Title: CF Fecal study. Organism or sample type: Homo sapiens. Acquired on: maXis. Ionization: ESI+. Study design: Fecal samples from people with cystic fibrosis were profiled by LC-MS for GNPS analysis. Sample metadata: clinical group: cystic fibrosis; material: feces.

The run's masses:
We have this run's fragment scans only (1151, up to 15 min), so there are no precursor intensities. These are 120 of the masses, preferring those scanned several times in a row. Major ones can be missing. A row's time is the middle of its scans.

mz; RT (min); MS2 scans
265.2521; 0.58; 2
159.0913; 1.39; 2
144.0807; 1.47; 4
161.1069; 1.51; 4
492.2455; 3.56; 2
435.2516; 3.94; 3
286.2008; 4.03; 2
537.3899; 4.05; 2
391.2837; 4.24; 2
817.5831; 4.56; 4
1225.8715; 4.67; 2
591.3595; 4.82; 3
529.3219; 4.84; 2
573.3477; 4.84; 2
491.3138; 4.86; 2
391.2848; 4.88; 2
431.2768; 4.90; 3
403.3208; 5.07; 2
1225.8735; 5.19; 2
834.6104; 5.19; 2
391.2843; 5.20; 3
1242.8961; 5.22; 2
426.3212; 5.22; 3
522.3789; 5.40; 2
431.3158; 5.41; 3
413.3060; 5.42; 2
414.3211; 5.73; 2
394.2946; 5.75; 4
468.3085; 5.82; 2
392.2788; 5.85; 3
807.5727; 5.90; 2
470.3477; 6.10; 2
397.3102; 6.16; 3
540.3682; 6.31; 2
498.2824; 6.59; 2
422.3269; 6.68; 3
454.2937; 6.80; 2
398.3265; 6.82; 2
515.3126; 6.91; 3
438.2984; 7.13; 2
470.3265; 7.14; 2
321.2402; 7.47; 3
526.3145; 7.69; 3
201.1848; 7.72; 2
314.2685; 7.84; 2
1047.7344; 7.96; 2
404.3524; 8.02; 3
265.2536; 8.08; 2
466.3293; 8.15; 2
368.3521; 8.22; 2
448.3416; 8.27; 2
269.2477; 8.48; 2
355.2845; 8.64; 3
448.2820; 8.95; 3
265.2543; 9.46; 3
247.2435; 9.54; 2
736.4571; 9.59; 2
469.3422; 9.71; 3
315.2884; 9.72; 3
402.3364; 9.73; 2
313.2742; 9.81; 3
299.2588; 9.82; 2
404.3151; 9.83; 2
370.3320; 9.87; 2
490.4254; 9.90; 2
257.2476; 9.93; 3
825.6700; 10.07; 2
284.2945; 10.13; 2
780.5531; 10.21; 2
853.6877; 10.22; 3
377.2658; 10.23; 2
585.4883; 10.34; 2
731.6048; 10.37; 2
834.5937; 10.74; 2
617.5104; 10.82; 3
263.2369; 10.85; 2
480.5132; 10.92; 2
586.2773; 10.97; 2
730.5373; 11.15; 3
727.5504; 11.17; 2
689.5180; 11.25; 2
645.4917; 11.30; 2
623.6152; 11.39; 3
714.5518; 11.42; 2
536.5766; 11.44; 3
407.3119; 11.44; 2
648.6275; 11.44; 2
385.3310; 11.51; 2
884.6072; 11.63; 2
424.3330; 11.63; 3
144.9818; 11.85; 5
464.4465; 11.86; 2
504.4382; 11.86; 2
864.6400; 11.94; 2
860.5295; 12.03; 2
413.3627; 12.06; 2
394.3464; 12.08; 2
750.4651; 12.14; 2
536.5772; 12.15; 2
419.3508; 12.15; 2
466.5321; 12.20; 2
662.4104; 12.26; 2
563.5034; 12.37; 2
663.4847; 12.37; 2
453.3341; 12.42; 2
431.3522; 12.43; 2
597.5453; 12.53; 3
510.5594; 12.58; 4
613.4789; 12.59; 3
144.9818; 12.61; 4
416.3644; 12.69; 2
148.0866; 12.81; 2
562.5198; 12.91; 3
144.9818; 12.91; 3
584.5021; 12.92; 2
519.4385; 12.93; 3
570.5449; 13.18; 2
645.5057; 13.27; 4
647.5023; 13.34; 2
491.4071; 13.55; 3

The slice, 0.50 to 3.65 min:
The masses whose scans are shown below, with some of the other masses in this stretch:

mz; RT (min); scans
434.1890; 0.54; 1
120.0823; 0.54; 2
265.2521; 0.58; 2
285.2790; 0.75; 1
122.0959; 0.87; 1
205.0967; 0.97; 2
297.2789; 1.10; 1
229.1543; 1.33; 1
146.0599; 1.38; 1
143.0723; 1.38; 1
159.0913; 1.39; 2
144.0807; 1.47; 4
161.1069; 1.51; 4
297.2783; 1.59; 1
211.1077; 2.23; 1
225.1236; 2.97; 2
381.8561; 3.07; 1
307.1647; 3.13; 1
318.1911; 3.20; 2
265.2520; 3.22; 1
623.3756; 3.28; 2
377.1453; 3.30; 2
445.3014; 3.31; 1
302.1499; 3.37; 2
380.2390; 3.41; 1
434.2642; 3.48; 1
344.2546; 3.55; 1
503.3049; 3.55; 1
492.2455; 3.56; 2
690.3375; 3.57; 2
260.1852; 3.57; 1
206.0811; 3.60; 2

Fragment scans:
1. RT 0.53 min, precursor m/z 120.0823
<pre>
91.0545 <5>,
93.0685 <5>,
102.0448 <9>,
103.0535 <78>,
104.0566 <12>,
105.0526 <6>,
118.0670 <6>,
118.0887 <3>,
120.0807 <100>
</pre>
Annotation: Fragments with one fitting formula: 91.0545 C7H7+. No confident formula. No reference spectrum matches.

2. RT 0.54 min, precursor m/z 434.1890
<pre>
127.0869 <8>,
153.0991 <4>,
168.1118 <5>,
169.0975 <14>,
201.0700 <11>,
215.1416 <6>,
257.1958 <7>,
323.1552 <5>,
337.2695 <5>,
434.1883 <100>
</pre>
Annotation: Fragments with one fitting formula: 127.0869 C6H11N2O+. No confident formula. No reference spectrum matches.

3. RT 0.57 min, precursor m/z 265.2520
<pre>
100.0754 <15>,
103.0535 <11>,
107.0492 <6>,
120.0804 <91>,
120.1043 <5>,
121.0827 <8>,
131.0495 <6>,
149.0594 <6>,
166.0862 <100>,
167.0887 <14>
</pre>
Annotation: No confident formula. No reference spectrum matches.

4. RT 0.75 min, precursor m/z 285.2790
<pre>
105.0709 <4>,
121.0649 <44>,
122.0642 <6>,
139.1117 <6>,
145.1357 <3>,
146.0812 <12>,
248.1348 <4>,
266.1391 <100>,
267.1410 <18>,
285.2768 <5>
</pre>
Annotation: Ion formula probably C18H37O2+. Much of the strong signal is not assigned to this ion.

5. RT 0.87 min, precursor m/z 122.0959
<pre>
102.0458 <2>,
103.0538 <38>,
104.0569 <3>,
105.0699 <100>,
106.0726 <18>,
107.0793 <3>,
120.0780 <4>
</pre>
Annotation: Ion formula C8H12N+; adduct and structure open. This scan alone may not settle the call.
Annotated peaks:
- 105.0699 C8H9+ loss of NH3

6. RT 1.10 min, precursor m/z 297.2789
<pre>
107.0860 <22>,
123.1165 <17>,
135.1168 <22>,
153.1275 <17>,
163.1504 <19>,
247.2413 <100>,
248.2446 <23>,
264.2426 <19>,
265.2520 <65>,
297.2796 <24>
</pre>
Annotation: Ion C19H37O2+, likely [M+H]+ of C19H36O2; structure open. Likely class: Fatty Acyls.
Annotated peaks:
- 297.2796 precursor
- 265.2520 C18H33O+ loss of CH4O
- 247.2413 C18H31+
- 153.1275 C10H17O+ loss of C9H20O
- 135.1168 C10H15+
- 123.1165 C9H15+ loss of C10H22O2
- 107.0860 C8H11+

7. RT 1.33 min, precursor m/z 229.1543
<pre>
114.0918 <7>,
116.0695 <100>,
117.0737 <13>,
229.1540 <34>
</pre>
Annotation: Ion C11H21N2O3+, likely [M+H]+ of C11H20N2O3; structure open. Likely class: Carboxylic acids and derivatives.
Annotated peaks:
- 229.1540 precursor
- 116.0695 C5H10NO2+ loss of C6H11NO
- 114.0918 C6H12NO+ loss of C5H9NO2

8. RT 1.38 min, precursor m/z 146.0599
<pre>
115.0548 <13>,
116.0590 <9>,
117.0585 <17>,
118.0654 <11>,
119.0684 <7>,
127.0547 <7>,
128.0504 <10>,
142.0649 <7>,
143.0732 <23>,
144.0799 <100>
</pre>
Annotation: Ion formula C9H8NO+; adduct and structure open. Possibly formed in the source. Much of the strong signal is not assigned to this ion.

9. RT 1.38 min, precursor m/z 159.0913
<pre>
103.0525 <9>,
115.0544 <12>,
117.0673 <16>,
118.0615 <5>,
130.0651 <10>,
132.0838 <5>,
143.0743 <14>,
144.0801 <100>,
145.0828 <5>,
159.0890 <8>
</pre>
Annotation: Ion formula probably C10H11N2+. This spectrum alone may not be enough to confirm it.

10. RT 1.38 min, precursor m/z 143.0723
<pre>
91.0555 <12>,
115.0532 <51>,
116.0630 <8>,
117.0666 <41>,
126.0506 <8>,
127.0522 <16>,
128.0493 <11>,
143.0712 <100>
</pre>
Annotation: Fragments with one fitting formula: 128.0493 C9H6N+, 115.0532 C9H7+. No confident formula. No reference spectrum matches.

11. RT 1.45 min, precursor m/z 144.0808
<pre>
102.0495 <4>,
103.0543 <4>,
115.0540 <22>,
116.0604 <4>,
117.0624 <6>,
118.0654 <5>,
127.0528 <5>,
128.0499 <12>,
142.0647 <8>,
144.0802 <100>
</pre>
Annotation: Ion formula C10H10N+; adduct and structure open. Likely class: Indoles and derivatives.
Annotated peaks:
- 144.0802 precursor
- 128.0499 C9H6N+ loss of CH4
- 118.0654 C8H8N+ loss of C2H2
- 115.0540 C9H7+ loss of CH3N
- 103.0543 C8H7+ loss of C2H3N

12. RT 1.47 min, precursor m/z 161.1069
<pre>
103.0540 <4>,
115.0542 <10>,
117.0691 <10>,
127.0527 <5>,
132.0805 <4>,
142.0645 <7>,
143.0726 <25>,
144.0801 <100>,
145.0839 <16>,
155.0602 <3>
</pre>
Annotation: Likely Tryptamine, NCCc1c[nH]c2ccccc12 (C10H12N2, [M+H]+). Likely class: Indoles and derivatives.
Ranked candidates for C10H12N2 [M+H]+:
- Tryptamine, NCCc1c[nH]c2ccccc12, p=0.83
- none of these, p=0.17
Annotated peaks:
- 144.0801 C10H10N+ loss of NH3
- 143.0726 C10H9N+•
- 132.0805 C9H10N+ loss of CH3N
- 117.0691 C9H9+ loss of CH4N2
- 115.0542 C9H7+ loss of CH6N2

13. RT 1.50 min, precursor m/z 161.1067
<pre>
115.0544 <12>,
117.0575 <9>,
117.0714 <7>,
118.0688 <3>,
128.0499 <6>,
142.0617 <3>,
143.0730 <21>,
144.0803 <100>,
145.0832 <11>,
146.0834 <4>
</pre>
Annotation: Likely Tryptamine, NCCc1c[nH]c2ccccc12 (C10H12N2, [M+H]+). Likely class: Indoles and derivatives.
Ranked candidates for C10H12N2 [M+H]+:
- Tryptamine, NCCc1c[nH]c2ccccc12, p=0.83
- none of these, p=0.17
Annotated peaks:
- 144.0803 C10H10N+ loss of NH3
- 143.0730 C10H9N+•
- 115.0544 C9H7+ loss of CH6N2

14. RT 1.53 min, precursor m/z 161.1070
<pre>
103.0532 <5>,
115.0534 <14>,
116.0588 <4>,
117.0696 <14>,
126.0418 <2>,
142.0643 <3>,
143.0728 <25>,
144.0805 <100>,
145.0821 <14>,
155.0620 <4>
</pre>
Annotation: Likely Tryptamine, NCCc1c[nH]c2ccccc12 (C10H12N2, [M+H]+). Likely class: Indoles and derivatives.
Ranked candidates for C10H12N2 [M+H]+:
- Tryptamine, NCCc1c[nH]c2ccccc12, p=0.83
- none of these, p=0.17
Annotated peaks:
- 144.0805 C10H10N+ loss of NH3
- 143.0728 C10H9N+•
- 117.0696 C9H9+ loss of CH4N2
- 115.0534 C9H7+ loss of CH6N2
- 103.0532 C8H7+ loss of C2H6N2

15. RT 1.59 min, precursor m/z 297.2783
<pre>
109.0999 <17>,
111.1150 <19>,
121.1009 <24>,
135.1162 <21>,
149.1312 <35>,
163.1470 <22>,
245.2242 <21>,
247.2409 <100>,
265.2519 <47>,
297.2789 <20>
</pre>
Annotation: A weak lead: FA 18:1 methyl ester, C19H36O2, [M+H]+. This scan alone may not settle the call.
Annotated peaks:
- 297.2789 precursor
- 265.2519 C18H33O+ loss of CH4O
- 247.2409 C18H31+
- 163.1470 C12H19+
- 135.1162 C10H15+
- 121.1009 C9H13+

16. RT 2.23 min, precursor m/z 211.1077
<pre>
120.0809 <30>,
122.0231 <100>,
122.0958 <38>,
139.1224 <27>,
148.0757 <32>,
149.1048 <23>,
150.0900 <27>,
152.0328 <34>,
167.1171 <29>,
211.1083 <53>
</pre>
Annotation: Ion formula C10H15N2O3+; adduct and structure open.
Annotated peaks:
- 211.1083 precursor
- 167.1171 C9H15N2O+ loss of CO2
- 148.0757 C9H10NO+ loss of CH5NO2
- 139.1224 C8H15N2+ loss of C2O3
- 122.0958 C8H12N+ loss of C2H3NO3
- 122.0231 C6H4NO2+ loss of C4H11NO
- 120.0809 C8H10N+ loss of C2H5NO3

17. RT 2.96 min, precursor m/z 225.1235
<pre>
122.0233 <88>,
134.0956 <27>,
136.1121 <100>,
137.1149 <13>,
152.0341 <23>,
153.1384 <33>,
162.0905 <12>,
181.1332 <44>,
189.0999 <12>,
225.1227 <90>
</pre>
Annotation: Ion C11H17N2O3+, likely [M+H]+ of C11H16N2O3; structure open.
Ranked candidates for C11H16N2O3 [M+H]+:
- NCCCCCn1c(C=O)ccc1C(=O)O (in silico), p=0.12
- none of these, p=0.88
Annotated peaks:
- 225.1227 precursor
- 181.1332 C10H17N2O+ loss of CO2
- 162.0905 C10H12NO+ loss of CH5NO2
- 153.1384 C9H17N2+ loss of C2O3
- 152.0341 C7H6NO3+ loss of C4H11N
- 136.1121 C9H14N+ loss of C2H3NO3
- 134.0956 C9H12N+ loss of C2H5NO3
- 122.0233 C6H4NO2+ loss of C5H13NO

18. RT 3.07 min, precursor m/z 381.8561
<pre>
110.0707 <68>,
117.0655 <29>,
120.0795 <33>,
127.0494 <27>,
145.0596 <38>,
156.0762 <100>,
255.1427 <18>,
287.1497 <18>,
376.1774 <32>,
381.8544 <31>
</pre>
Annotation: Fragments with one fitting formula: 156.0762 C6H10N3O2+, 145.0596 C5H9N2O3+, 127.0494 C5H7N2O2+, 117.0655 C4H9N2O2+, 110.0707 C5H8N3+. Commonly read as 110.0707 (histidine immonium), though other structures fit. No confident formula. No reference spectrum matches.

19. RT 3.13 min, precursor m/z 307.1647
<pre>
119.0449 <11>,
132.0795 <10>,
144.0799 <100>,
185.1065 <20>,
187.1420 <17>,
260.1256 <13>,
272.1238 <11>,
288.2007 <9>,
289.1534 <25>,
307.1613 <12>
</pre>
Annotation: Mass differences fit H2O to 289.1534. Ranked ion formulas (unconfirmed): C16H23N2O4+, score 0.84. If right, neutral C16H22N2O4, [M+H]+. If C16H23N2O4+: fragments: 289.1534 C16H21N2O3+, 185.1065 C12H13N2+, 144.0799 C10H10N+, 119.0449 C3H7N2O3+. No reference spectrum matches.

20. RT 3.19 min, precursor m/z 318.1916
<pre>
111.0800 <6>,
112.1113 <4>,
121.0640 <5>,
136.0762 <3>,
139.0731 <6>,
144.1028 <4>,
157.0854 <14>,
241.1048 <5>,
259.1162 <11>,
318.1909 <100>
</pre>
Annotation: Likely the lipid CAR 8:1;O2 (C15H27NO6, [M+H]+).
Annotated peaks:
- 318.1909 precursor
- 259.1162 C12H19O6+ loss of C3H9N
- 157.0854 C8H13O3+ loss of C7H15NO3
- 136.0762 C8H10NO+
- 121.0640 C8H9O+
- 112.1113 C7H14N+
- 111.0800 C7H11O+

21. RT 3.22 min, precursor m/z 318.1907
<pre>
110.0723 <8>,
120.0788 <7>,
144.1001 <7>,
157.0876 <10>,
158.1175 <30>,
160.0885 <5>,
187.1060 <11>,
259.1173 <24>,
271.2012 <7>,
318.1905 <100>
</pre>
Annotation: Likely the lipid CAR 8:1;O2 (C15H27NO6, [M+H]+). This scan alone may not settle the call.
Annotated peaks:
- 318.1905 precursor
- 259.1173 C12H19O6+ loss of C3H9N
- 160.0885 C11H12O+•
- 158.1175 C8H16NO2+ loss of C7H12O4
- 157.0876 C11H11N+•

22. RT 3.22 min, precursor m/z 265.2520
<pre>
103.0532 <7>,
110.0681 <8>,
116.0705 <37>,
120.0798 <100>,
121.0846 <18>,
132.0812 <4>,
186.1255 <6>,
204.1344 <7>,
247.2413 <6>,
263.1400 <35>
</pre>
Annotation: No confident formula. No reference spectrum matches.

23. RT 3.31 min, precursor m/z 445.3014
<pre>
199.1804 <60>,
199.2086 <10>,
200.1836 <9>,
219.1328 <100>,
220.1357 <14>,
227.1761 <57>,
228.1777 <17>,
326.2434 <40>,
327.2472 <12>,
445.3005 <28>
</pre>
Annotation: Ion C21H41N4O6+, likely [M+H]+ of C21H40N4O6; structure open.
Ranked candidates for C21H40N4O6 [M+H]+:
- CCC(C)C(NC(=O)C(N)CC(C)C)C(=O)NC(C(=O)NC(C(=O)O)C(C)O)C(C)C (in silico), p=0.09
- CCC(C)C(N)C(=O)NC(CC(C)C)C(=O)NC(C(=O)NC(C(=O)O)C(C)O)C(C)C (in silico), p=0.03
- CCC(C)C(N)C(=O)NC(C(=O)NC(C(=O)NC(C(=O)O)C(C)O)C(C)C)C(C)CC (in silico), p=0.03
- none of these, p=0.85
Annotated peaks:
- 445.3005 precursor
- 326.2434 C17H32N3O3+ loss of C4H9NO3
- 227.1761 C12H23N2O2+
- 219.1328 C9H19N2O4+
- 199.1804 C11H23N2O+

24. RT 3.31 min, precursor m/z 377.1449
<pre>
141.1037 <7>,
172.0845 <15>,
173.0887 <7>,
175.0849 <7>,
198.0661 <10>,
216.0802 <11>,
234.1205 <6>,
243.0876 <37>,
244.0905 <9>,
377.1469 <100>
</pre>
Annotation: Likely Riboflavin, Cc1cc2nc3c(=O)[nH]c(=O)nc-3n(CC(O)C(O)C(O)CO)c2cc1C (C17H20N4O6, [M+H]+).
Ranked candidates for C17H20N4O6 [M+H]+:
- Riboflavin, Cc1cc2nc3c(=O)[nH]c(=O)nc-3n(CC(O)C(O)C(O)CO)c2cc1C, p=0.88
- none of these, p=0.12
Annotated peaks:
- 377.1469 precursor
- 243.0876 C12H11N4O2+ loss of C5H10O4
- 216.0802 C16H10N+
- 198.0661 C11H8N3O+ loss of C6H13NO5

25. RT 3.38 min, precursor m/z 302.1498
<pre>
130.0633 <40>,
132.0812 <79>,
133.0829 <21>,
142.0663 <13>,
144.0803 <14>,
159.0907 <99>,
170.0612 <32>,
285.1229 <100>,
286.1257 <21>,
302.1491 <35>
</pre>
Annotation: [M+H]+ of C16H19N3O3; probably trp-pro, NC(Cc1c[nH]c2ccccc12)C(=O)N1CCCC1C(=O)O or a near isomer. Likely class: Carboxylic acids and derivatives. This scan alone may not settle the call.
Annotated peaks:
- 302.1491 precursor
- 285.1229 C16H17N2O3+ loss of NH3
- 159.0907 C10H11N2+ loss of C6H9NO3
- 144.0803 C10H10N+ loss of C6H10N2O3
- 132.0812 C9H10N+ loss of C7H10N2O3

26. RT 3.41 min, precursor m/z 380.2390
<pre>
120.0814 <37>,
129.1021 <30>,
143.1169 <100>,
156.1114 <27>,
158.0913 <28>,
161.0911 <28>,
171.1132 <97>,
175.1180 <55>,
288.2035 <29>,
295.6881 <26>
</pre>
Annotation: Fragments with one fitting formula: 161.0911 C6H13N2O3+, 158.0913 C6H12N3O2+, 129.1021 C6H13N2O+, 120.0814 C8H10N+. Commonly read as 120.0814 (phenylalanine immonium), though other structures fit. No confident formula. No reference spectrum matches.

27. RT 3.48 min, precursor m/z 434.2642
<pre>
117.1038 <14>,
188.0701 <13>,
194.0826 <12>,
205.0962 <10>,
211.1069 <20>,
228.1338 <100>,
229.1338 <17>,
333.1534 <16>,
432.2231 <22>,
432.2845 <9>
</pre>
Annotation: Ion formula probably C23H36N3O5+.
Annotated peaks:
- 229.1338 C14H17N2O+
- 228.1338 C10H18N3O3+
- 211.1069 C10H15N2O3+
- 205.0962 C11H13N2O2+
- 194.0826 C13H10N2+•
- 188.0701 C11H10NO2+

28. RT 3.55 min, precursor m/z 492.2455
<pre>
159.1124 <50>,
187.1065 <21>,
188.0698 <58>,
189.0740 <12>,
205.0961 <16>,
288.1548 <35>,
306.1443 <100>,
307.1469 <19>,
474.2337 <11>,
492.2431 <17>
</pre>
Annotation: Ion C23H34N5O7+, likely [M+H]+ of C23H33N5O7; structure open.
Ranked candidates for C23H33N5O7 [M+H]+:
- CC(C)C(NC(=O)C(N)CO)C(=O)NC(C(=O)NC(Cc1c[nH]c2ccccc12)C(=O)O)C(C)O (in silico), p=0.18
- none of these, p=0.82
Annotated peaks:
- 492.2431 precursor
- 474.2337 C23H32N5O6+ loss of H2O
- 306.1443 C15H20N3O4+ loss of C8H14N2O3
- 288.1548 C12H22N3O5+
- 205.0961 C11H13N2O2+
- 188.0698 C11H10NO2+
- 187.1065 C8H15N2O3+
- 159.1124 C7H15N2O2+

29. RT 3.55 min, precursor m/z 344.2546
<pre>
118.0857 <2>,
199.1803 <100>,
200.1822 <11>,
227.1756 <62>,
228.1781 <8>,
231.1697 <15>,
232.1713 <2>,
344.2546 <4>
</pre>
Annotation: Ion C17H34N3O4+, likely [M+H]+ of C17H33N3O4; structure open.
Ranked candidates for C17H33N3O4 [M+H]+:
- Leu-Leu-Val, CC(C)CC(N)C(=O)NC(CC(C)C)C(=O)NC(C(=O)O)C(C)C, p=0.05
- Ile-Ile-Val, CCC(C)C(N)C(=O)NC(C(=O)NC(C(=O)O)C(C)C)C(C)CC, p=0.05
- Ile-Leu-Val, CCC(C)C(N)C(=O)NC(CC(C)C)C(=O)NC(C(=O)O)C(C)C, p=0.04
- Leu-Ile-Val, CCC(C)C(NC(=O)C(N)CC(C)C)C(=O)NC(C(=O)O)C(C)C, p=0.03
- none of these, p=0.83
Annotated peaks:
- 231.1697 C11H23N2O3+ loss of C6H11NO
- 227.1756 C12H23N2O2+ loss of C5H11NO2
- 199.1803 C11H23N2O+ loss of C6H11NO3

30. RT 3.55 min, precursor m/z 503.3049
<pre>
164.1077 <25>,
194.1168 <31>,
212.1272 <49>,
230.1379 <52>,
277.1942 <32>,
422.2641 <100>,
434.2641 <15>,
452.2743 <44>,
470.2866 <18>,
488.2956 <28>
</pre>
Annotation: Ion formula C22H47O12+; adduct and structure open. This scan alone may not settle the call. Much of the strong signal is not assigned to this ion.

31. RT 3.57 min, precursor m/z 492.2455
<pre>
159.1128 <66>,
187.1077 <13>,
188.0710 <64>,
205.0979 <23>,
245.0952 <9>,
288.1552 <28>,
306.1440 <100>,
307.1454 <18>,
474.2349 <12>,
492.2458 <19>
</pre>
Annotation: Ion C23H34N5O7+, likely [M+H]+ of C23H33N5O7; structure open.
Ranked candidates for C23H33N5O7 [M+H]+:
- CC(C)C(NC(=O)C(N)CO)C(=O)NC(C(=O)NC(Cc1c[nH]c2ccccc12)C(=O)O)C(C)O (in silico), p=0.18
- none of these, p=0.82
Annotated peaks:
- 492.2458 precursor
- 474.2349 C23H32N5O6+ loss of H2O
- 306.1440 C15H20N3O4+ loss of C8H14N2O3
- 288.1552 C12H22N3O5+
- 245.0952 C18H13O+
- 188.0710 C11H10NO2+
- 187.1077 C8H15N2O3+
- 159.1128 C7H15N2O2+

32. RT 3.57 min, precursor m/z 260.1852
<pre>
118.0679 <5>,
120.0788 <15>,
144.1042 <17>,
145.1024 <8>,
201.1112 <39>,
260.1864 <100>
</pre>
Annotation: Ion formula probably C13H26NO4+.
Annotated peaks:
- 260.1864 precursor
- 201.1112 C10H17O4+ loss of C3H9N

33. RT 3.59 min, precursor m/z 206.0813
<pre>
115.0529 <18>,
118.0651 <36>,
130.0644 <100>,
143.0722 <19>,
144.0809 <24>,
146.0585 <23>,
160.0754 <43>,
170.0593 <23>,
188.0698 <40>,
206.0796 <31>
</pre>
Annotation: Neutral formula C11H11NO3 ([M+H]+); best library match Indolelactic acid, SMILES O=C(O)C(O)Cc1c[nH]c2ccccc12.
Annotated peaks:
- 206.0796 precursor
- 188.0698 C11H10NO2+ loss of H2O
- 170.0593 C11H8NO+ loss of 2 H2O
- 160.0754 C10H10NO+ loss of CH2O2
- 144.0809 C10H10N+ loss of CH2O3
- 143.0722 C10H9N+•
- 130.0644 C9H8N+ indolylmethyl (quinolinium)
- 118.0651 C8H8N+ loss of C3H4O3

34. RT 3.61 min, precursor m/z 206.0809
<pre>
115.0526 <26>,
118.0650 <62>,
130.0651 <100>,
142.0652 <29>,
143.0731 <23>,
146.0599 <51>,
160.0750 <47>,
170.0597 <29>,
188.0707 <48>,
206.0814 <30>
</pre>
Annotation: [M+H]+ of Indolelactic acid (C11H11NO3); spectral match. O=C(O)C(O)Cc1c[nH]c2ccccc12. Belongs to Organoheterocyclic compounds / Indoles and derivatives.
Annotated peaks:
- 206.0814 precursor
- 188.0707 C11H10NO2+ loss of H2O
- 170.0597 C11H8NO+ loss of 2 H2O
- 160.0750 C10H10NO+ loss of CH2O2
- 146.0599 C9H8NO+ loss of C2H4O2
- 143.0731 C10H9N+•
- 142.0652 C10H8N+ loss of CH2O2 + H2O
- 130.0651 C9H8N+ indolylmethyl (quinolinium)
- 118.0650 C8H8N+ loss of C3H4O3

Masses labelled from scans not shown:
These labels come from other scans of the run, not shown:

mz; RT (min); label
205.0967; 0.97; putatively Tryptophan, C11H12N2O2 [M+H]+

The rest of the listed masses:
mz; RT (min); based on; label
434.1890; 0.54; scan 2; not assigned
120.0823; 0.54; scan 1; not assigned
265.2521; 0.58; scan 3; not assigned
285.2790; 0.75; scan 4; tentatively C18H37O2+ (the spectrum may be mixed)
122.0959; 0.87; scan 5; probably C8H12N+
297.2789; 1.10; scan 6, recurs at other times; probably C19H36O2 [M+H]+ (perhaps background, or a peak's tail)
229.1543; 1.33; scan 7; probably C11H20N2O3 [M+H]+
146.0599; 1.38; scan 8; probably C9H8NO+ (the spectrum may be mixed)
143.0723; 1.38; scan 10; not assigned
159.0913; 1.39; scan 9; tentatively C10H11N2+
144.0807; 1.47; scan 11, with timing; probably [M+H-NH3]+ of the molecule that gives 161.1069 (likely Tryptamine)
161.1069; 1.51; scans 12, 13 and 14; likely Tryptamine, C10H12N2 [M+H]+
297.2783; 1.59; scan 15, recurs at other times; tentatively FA 18:1 methyl ester, C19H36O2 [M+H]+ (perhaps background, or a peak's tail)
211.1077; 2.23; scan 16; C10H15N2O3+
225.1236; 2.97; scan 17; probably C11H16N2O3 [M+H]+
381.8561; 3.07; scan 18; not assigned
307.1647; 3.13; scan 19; not assigned
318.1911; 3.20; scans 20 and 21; likely CAR 8:1;O2, C15H27NO6 [M+H]+
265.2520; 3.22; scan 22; not assigned
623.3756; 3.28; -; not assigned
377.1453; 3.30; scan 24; likely Riboflavin, C17H20N4O6 [M+H]+
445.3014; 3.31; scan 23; probably C21H40N4O6 [M+H]+
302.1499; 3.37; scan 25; likely trp-pro or an isomer, C16H19N3O3 [M+H]+
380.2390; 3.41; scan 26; not assigned
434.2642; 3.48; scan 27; tentatively C23H36N3O5+
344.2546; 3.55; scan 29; probably C17H33N3O4 [M+H]+
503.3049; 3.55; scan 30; probably C22H47O12+ (the spectrum may be mixed)
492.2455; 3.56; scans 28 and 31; probably C23H33N5O7 [M+H]+
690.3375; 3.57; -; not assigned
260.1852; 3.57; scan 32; tentatively C13H26NO4+
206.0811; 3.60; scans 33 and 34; putatively Indolelactic acid, C11H11NO3 [M+H]+

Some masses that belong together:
- At 1.51 min, 2 masses probably come from one molecule, likely Tryptamine (C10H12N2): 161.1069 [M+H]+ and 144.0807 [M+H-NH3]+.